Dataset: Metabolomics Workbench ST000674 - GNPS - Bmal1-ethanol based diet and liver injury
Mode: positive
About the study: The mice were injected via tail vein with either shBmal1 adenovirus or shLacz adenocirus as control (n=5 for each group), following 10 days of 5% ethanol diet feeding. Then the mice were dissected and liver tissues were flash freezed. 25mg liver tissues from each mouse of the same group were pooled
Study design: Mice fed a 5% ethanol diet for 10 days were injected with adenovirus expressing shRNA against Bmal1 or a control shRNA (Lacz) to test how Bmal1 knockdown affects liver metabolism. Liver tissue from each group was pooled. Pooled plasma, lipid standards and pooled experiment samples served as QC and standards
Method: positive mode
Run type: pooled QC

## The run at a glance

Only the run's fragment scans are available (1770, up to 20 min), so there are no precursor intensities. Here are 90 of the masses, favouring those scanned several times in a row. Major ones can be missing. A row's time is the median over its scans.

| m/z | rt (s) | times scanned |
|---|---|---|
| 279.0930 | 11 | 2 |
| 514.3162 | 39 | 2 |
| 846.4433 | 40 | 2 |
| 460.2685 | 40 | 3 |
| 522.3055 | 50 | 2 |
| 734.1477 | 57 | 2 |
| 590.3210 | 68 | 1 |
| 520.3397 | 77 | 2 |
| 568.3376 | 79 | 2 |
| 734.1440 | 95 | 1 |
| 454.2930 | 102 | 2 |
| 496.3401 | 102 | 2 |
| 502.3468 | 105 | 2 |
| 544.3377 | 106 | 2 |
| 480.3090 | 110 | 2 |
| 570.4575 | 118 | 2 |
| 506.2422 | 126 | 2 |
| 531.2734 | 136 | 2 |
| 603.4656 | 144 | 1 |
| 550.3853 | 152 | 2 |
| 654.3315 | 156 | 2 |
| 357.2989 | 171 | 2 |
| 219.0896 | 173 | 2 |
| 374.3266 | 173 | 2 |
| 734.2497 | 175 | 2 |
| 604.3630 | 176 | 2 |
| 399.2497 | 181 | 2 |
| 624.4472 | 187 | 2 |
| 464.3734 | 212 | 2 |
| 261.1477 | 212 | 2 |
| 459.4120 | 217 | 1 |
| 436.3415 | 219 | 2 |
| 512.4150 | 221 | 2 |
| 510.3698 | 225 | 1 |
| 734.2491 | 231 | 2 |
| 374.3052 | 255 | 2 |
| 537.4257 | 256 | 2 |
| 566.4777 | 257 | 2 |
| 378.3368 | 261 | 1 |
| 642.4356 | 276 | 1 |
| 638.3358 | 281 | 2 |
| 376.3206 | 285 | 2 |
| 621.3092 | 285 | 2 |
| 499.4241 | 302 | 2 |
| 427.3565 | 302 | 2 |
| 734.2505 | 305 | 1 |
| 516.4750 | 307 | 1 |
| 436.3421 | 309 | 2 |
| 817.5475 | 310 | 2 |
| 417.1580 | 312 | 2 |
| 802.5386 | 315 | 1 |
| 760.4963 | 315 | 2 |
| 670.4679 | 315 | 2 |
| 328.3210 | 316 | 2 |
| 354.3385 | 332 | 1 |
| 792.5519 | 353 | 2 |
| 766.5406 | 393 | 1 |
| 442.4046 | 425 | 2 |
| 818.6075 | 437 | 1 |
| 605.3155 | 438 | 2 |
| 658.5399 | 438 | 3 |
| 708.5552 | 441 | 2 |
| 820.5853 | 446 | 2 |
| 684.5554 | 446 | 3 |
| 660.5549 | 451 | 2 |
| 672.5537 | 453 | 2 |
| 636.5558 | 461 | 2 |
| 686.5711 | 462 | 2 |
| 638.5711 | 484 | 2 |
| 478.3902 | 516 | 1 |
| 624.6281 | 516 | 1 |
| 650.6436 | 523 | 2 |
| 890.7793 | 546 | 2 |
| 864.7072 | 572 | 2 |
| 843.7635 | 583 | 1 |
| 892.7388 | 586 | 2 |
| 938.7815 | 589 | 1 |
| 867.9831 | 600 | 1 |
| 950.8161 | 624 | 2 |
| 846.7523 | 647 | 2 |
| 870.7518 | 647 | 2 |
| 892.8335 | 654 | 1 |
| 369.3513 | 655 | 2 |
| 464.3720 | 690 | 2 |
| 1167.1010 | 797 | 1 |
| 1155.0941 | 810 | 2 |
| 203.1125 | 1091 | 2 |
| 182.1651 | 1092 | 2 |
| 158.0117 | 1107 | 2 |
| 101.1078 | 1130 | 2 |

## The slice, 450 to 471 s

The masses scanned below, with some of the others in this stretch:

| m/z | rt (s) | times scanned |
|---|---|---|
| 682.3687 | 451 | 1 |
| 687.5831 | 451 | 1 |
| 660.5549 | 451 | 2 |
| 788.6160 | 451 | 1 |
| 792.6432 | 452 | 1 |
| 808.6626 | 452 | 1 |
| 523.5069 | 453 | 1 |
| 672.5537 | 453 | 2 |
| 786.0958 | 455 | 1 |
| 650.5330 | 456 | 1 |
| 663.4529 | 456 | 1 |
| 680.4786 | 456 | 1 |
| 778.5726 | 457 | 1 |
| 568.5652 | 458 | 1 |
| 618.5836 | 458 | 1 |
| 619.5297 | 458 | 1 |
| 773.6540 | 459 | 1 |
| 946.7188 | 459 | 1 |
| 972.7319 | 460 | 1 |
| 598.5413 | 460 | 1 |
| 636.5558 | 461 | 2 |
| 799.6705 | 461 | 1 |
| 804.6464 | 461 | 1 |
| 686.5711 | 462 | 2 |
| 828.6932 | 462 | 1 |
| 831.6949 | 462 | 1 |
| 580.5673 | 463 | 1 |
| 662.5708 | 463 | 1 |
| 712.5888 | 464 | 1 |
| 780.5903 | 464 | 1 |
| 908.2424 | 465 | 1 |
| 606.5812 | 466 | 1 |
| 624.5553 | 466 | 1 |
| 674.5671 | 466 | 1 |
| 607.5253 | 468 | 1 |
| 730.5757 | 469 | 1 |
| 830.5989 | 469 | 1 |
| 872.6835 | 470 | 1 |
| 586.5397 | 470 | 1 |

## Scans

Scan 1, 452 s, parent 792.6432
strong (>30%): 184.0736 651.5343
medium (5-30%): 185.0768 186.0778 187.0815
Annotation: Tentatively the lipid PC O-36:0;O (C44H90NO8P, [M+H]+). Estimated probability 0.68.
Assigned peaks: 184.0736 C5H15NO4P+ | 651.5343 C36H76O7P+ (C8H15NO lost)

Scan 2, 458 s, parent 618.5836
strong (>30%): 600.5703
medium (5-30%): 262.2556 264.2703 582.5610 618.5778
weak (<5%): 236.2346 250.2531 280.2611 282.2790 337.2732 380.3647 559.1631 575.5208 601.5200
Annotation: Tentatively the lipid Cer 40:3;O2 (C40H75NO3, [M+H]+). Estimated probability 0.57.
Assigned peaks: 264.2703 C18H34N+ | 582.5610 C40H72NO+ (2 H2O lost) | 600.5703 C40H74NO2+ (H2O lost) | 618.5778 C40H76NO3+ precursor

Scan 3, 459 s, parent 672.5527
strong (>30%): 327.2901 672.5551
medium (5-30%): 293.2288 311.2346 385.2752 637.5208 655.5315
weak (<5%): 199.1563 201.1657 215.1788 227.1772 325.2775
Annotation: diacylglycerol; DG 17:0_22:6; C42H70O5; [M+NH4]+.
Assigned peaks: 327.2901 C20H39O3+ | 385.2752 C25H37O3+ | 637.5208 C42H69O4+ (H2O + NH3 lost) | 655.5315 C42H71O5+ (NH3 lost) | 672.5551 C42H74NO5+ precursor

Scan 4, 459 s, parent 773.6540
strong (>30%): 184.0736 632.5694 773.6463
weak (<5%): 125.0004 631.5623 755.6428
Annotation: [M+H]+ of SM 39:1;O2, C44H89N2O6P (rule-based lipid annotation). Sum composition; the individual chains are not resolved.
Assigned peaks: 184.0736 C5H15NO4P+ | 755.6428 C44H88N2O5P+ (H2O lost) | 773.6463 C44H90N2O6P+ precursor

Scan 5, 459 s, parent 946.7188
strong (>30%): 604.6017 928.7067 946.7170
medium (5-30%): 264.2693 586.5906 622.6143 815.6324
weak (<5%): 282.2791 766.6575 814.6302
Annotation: C52H100NO13+; most likely C52H99NO13 as [M+H]+. No structure assigned. Estimated probability 1.00.
Assigned peaks: 264.2693 C18H34N+ | 586.5906 C40H76NO+ | 604.6017 C40H78NO2+ | 622.6143 C40H80NO3+ | 766.6575 C46H88NO7+ (C6H12O6 lost) | 928.7067 C52H98NO12+ (H2O lost) | 946.7170 C52H100NO13+ precursor

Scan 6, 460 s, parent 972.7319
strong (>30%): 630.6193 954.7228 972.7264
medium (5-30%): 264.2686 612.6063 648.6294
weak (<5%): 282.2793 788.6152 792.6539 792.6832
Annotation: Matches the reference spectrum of Hex2Cer 18:1;O2/24:1: C54H101NO13, ion [M+H]+.
Assigned peaks: 264.2686 C18H34N+ | 282.2793 C18H36NO+ | 612.6063 C42H78NO+ | 630.6193 C42H80NO2+ | 648.6294 C42H82NO3+ | 954.7228 C54H100NO12+ (H2O lost) | 972.7264 C54H102NO13+ precursor

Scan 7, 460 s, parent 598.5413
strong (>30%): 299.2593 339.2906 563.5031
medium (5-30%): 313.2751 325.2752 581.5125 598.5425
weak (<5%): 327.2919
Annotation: Lipid: DG 33:1 (C36H68O5, [M+NH4]+).
Assigned peaks: 299.2593 C18H35O3+ | 313.2751 C19H37O3+ | 325.2752 C20H37O3+ | 339.2906 C21H39O3+ | 563.5031 C36H67O4+ (H2O + NH3 lost) | 581.5125 C36H69O5+ (NH3 lost) | 598.5425 C36H72NO5+ precursor

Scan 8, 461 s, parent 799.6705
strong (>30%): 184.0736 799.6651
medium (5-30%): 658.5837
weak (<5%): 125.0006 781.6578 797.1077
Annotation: sphingomyelin; SM 41:2;O2; C46H91N2O6P; [M+H]+.
Assigned peaks: 184.0736 C5H15NO4P+ | 781.6578 C46H90N2O5P+ (H2O lost) | 799.6651 C46H92N2O6P+ precursor

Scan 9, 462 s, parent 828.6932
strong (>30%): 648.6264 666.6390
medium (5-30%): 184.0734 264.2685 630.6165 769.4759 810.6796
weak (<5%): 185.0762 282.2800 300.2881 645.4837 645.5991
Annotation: C48H94NO9+; most likely C48H93NO9 as [M+H]+. No structure assigned. Estimated probability 0.96. Class: Sphingolipids.
Assigned peaks: 264.2685 C18H34N+ | 630.6165 C42H80NO2+ (C6H14O7 lost) | 648.6264 C42H82NO3+ (C6H12O6 lost) | 666.6390 C42H84NO4+ (C6H10O5 lost) | 810.6796 C48H92NO8+ (H2O lost)

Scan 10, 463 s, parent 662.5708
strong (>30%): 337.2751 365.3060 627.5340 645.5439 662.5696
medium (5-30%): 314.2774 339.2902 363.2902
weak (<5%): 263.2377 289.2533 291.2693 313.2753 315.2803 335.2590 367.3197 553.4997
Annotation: Lipid: DG 18:2_20:2 (C41H72O5, [M+NH4]+).
Assigned peaks: 289.2533 C20H33O+ | 337.2751 C21H37O3+ | 339.2902 C21H39O3+ | 363.2902 C23H39O3+ | 365.3060 C23H41O3+ | 367.3197 C23H43O3+ | 627.5340 C41H71O4+ (H2O + NH3 lost) | 645.5439 C41H73O5+ (NH3 lost) | 662.5696 C41H76NO5+ precursor

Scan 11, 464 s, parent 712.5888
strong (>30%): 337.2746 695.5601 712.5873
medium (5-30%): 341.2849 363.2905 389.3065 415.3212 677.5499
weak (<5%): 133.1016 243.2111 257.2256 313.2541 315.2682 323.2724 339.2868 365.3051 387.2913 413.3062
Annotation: Level 3: DG 42:7 | C45H74O5 | [M+NH4]+.
Assigned peaks: 323.2724 C24H35+ | 337.2746 C21H37O3+ | 341.2849 C24H37O+ | 363.2905 C23H39O3+ | 365.3051 C23H41O3+ | 387.2913 C25H39O3+ | 389.3065 C25H41O3+ | 415.3212 C27H43O3+ | 677.5499 C45H73O4+ (H2O + NH3 lost) | 695.5601 C45H75O5+ (NH3 lost) | 712.5873 C45H78NO5+ precursor

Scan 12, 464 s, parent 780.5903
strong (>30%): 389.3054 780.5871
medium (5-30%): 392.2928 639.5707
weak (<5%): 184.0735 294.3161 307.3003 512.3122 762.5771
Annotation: Tentatively the lipid PE O-40:5 (C45H82NO7P, [M+H]+). Estimated probability 0.52.
Assigned peaks: 389.3054 C25H41O3+ | 512.3122 C27H47NO6P+ | 639.5707 C43H75O3+ (C2H8NO4P lost) | 780.5871 C45H83NO7P+ precursor

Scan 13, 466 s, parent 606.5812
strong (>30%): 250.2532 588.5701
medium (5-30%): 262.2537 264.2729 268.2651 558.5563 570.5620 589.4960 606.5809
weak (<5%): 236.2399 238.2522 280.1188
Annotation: Tentatively the lipid Cer 39:2;O2 (C39H75NO3, [M+H]+). Estimated probability 0.55.
Assigned peaks: 238.2522 C16H32N+ | 250.2532 C17H32N+ | 262.2537 C18H32N+ | 268.2651 C17H34NO+ | 570.5620 C39H72NO+ (2 H2O lost) | 588.5701 C39H74NO2+ (H2O lost) | 606.5809 C39H76NO3+ precursor

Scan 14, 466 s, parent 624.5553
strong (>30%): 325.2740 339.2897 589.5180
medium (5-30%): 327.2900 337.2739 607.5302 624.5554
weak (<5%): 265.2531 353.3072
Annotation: diacylglycerol; DG 17:1_18:1; C38H70O5; [M+NH4]+.
Assigned peaks: 325.2740 C20H37O3+ | 327.2900 C20H39O3+ | 337.2739 C21H37O3+ | 339.2897 C21H39O3+ | 589.5180 C38H69O4+ (H2O + NH3 lost) | 607.5302 C38H71O5+ (NH3 lost) | 624.5554 C38H74NO5+ precursor

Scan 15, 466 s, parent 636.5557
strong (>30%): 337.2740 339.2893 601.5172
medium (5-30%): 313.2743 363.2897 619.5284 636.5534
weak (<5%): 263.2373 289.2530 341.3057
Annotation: Lipid: DG 18:1_18:2 (C39H70O5, [M+NH4]+). Double-bond positions are not determined.
Assigned peaks: 289.2530 C20H33O+ | 313.2743 C19H37O3+ | 337.2740 C21H37O3+ | 339.2893 C21H39O3+ | 363.2897 C23H39O3+ | 601.5172 C39H69O4+ (H2O + NH3 lost) | 619.5284 C39H71O5+ (NH3 lost) | 636.5534 C39H74NO5+ precursor

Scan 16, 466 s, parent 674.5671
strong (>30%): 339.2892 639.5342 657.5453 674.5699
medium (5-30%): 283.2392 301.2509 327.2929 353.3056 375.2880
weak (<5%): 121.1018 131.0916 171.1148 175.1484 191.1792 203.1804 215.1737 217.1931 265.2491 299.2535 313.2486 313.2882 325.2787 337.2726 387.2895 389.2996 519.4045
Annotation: C42H76NO5+; most likely C42H72O5 as [M+NH4]+. No structure assigned. Estimated probability 0.96.
Assigned peaks: 203.1804 C15H23+ | 301.2509 C21H33O+ | 327.2929 C23H37N+• | 337.2726 C21H37O3+ | 339.2892 C21H39O3+ | 353.3056 C22H41O3+ | 375.2880 C24H39O3+ | 387.2895 C25H39O3+ | 639.5342 C42H71O4+ (H2O + NH3 lost) | 657.5453 C42H73O5+ (NH3 lost) | 674.5699 C42H76NO5+ precursor

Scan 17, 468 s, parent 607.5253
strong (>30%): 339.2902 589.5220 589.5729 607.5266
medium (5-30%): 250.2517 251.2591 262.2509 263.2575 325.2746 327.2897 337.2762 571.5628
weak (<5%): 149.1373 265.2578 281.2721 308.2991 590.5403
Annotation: Comes out with scan 14, and together they fit one molecule, C38H70O5, as [M+NH4]+ there and [M+H]+ here. So this ion is probably C38H71O5+.
Assigned peaks: 325.2746 C20H37O3+ | 327.2897 C20H39O3+ | 337.2762 C21H37O3+ | 339.2902 C21H39O3+ | 589.5220 C38H69O4+ (H2O lost) | 607.5266 C38H71O5+ precursor

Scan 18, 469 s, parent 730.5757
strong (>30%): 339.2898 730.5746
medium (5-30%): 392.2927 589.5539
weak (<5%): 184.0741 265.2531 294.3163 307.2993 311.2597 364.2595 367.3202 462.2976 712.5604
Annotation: The ion is C41H81NO7P+. Estimated probability 1.00. Class: Glycerophospholipids.
Assigned peaks: 184.0741 C5H15NO4P+ | 307.2993 C21H39O+ | 339.2898 C21H39O3+ | 367.3202 C23H43O3+ | 462.2976 C23H45NO6P+ | 589.5539 C39H73O3+ (C2H8NO4P lost) | 712.5604 C41H79NO6P+ (H2O lost) | 730.5746 C41H81NO7P+ precursor

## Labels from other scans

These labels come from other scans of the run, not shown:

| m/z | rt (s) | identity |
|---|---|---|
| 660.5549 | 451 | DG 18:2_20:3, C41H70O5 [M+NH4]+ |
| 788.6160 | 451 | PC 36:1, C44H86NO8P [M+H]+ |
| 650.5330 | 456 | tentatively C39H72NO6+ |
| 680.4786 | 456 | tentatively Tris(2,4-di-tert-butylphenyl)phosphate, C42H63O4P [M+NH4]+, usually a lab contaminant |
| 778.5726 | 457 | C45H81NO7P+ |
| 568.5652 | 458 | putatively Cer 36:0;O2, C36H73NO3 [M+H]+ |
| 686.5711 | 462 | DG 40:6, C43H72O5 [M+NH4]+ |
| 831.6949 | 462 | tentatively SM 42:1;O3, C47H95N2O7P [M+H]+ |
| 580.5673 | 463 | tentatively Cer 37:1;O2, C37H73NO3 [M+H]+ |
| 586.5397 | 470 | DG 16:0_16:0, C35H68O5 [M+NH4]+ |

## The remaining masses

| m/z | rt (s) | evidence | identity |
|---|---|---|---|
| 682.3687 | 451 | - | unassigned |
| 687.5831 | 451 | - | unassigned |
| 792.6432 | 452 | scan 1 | tentatively PC O-36:0;O, C44H90NO8P [M+H]+ |
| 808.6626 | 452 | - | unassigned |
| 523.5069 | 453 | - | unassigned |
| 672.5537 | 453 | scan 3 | DG 17:0_22:6, C42H70O5 [M+NH4]+ |
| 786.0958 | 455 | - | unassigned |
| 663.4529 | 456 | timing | probably [M+H]+ of the molecule that gives 680.4786 (tentatively Tris(2,4-di-tert-butylphenyl)phosphate), usually a lab contaminant |
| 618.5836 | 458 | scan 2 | tentatively Cer 40:3;O2, C40H75NO3 [M+H]+ |
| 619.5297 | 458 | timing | probably [M+H]+ of the molecule that gives 636.5558 (DG 18:1_18:2) |
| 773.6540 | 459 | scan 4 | SM 39:1;O2, C44H89N2O6P [M+H]+ |
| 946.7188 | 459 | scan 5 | probably C52H99NO13 [M+H]+ |
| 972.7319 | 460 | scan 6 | putatively Hex2Cer 18:1;O2/24:1, C54H101NO13 [M+H]+ |
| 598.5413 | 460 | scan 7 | DG 33:1, C36H68O5 [M+NH4]+ |
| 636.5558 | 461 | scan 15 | DG 18:1_18:2, C39H70O5 [M+NH4]+ |
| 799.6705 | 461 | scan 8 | SM 41:2;O2, C46H91N2O6P [M+H]+ |
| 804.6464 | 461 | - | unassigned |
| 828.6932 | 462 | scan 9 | probably C48H93NO9 [M+H]+ |
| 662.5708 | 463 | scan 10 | DG 18:2_20:2, C41H72O5 [M+NH4]+ |
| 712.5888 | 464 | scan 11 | DG 42:7, C45H74O5 [M+NH4]+ |
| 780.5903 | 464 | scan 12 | tentatively PE O-40:5, C45H82NO7P [M+H]+ |
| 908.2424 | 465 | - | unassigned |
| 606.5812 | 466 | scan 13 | tentatively Cer 39:2;O2, C39H75NO3 [M+H]+ |
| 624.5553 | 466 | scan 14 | DG 17:1_18:1, C38H70O5 [M+NH4]+ |
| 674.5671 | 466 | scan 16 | probably C42H72O5 [M+NH4]+ |
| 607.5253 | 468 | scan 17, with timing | probably [M+H]+ of the molecule that gives 624.5553 (DG 17:1_18:1) |
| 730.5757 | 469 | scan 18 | C41H81NO7P+ |
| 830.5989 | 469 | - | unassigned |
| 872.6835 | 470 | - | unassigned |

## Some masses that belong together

- At 456 s, 2 masses probably come from one molecule, tentatively Tris(2,4-di-tert-butylphenyl)phosphate (C42H63O4P), usually a lab contaminant: 680.4786 [M+NH4]+ and 663.4529 [M+H]+.
- At 461 s, 2 masses probably come from one molecule, DG 18:1_18:2 (C39H70O5): 636.5558 [M+NH4]+ and 619.5297 [M+H]+.
- At 466 s, 2 masses probably come from one molecule, DG 17:1_18:1 (C38H70O5): 624.5553 [M+NH4]+ and 607.5253 [M+H]+.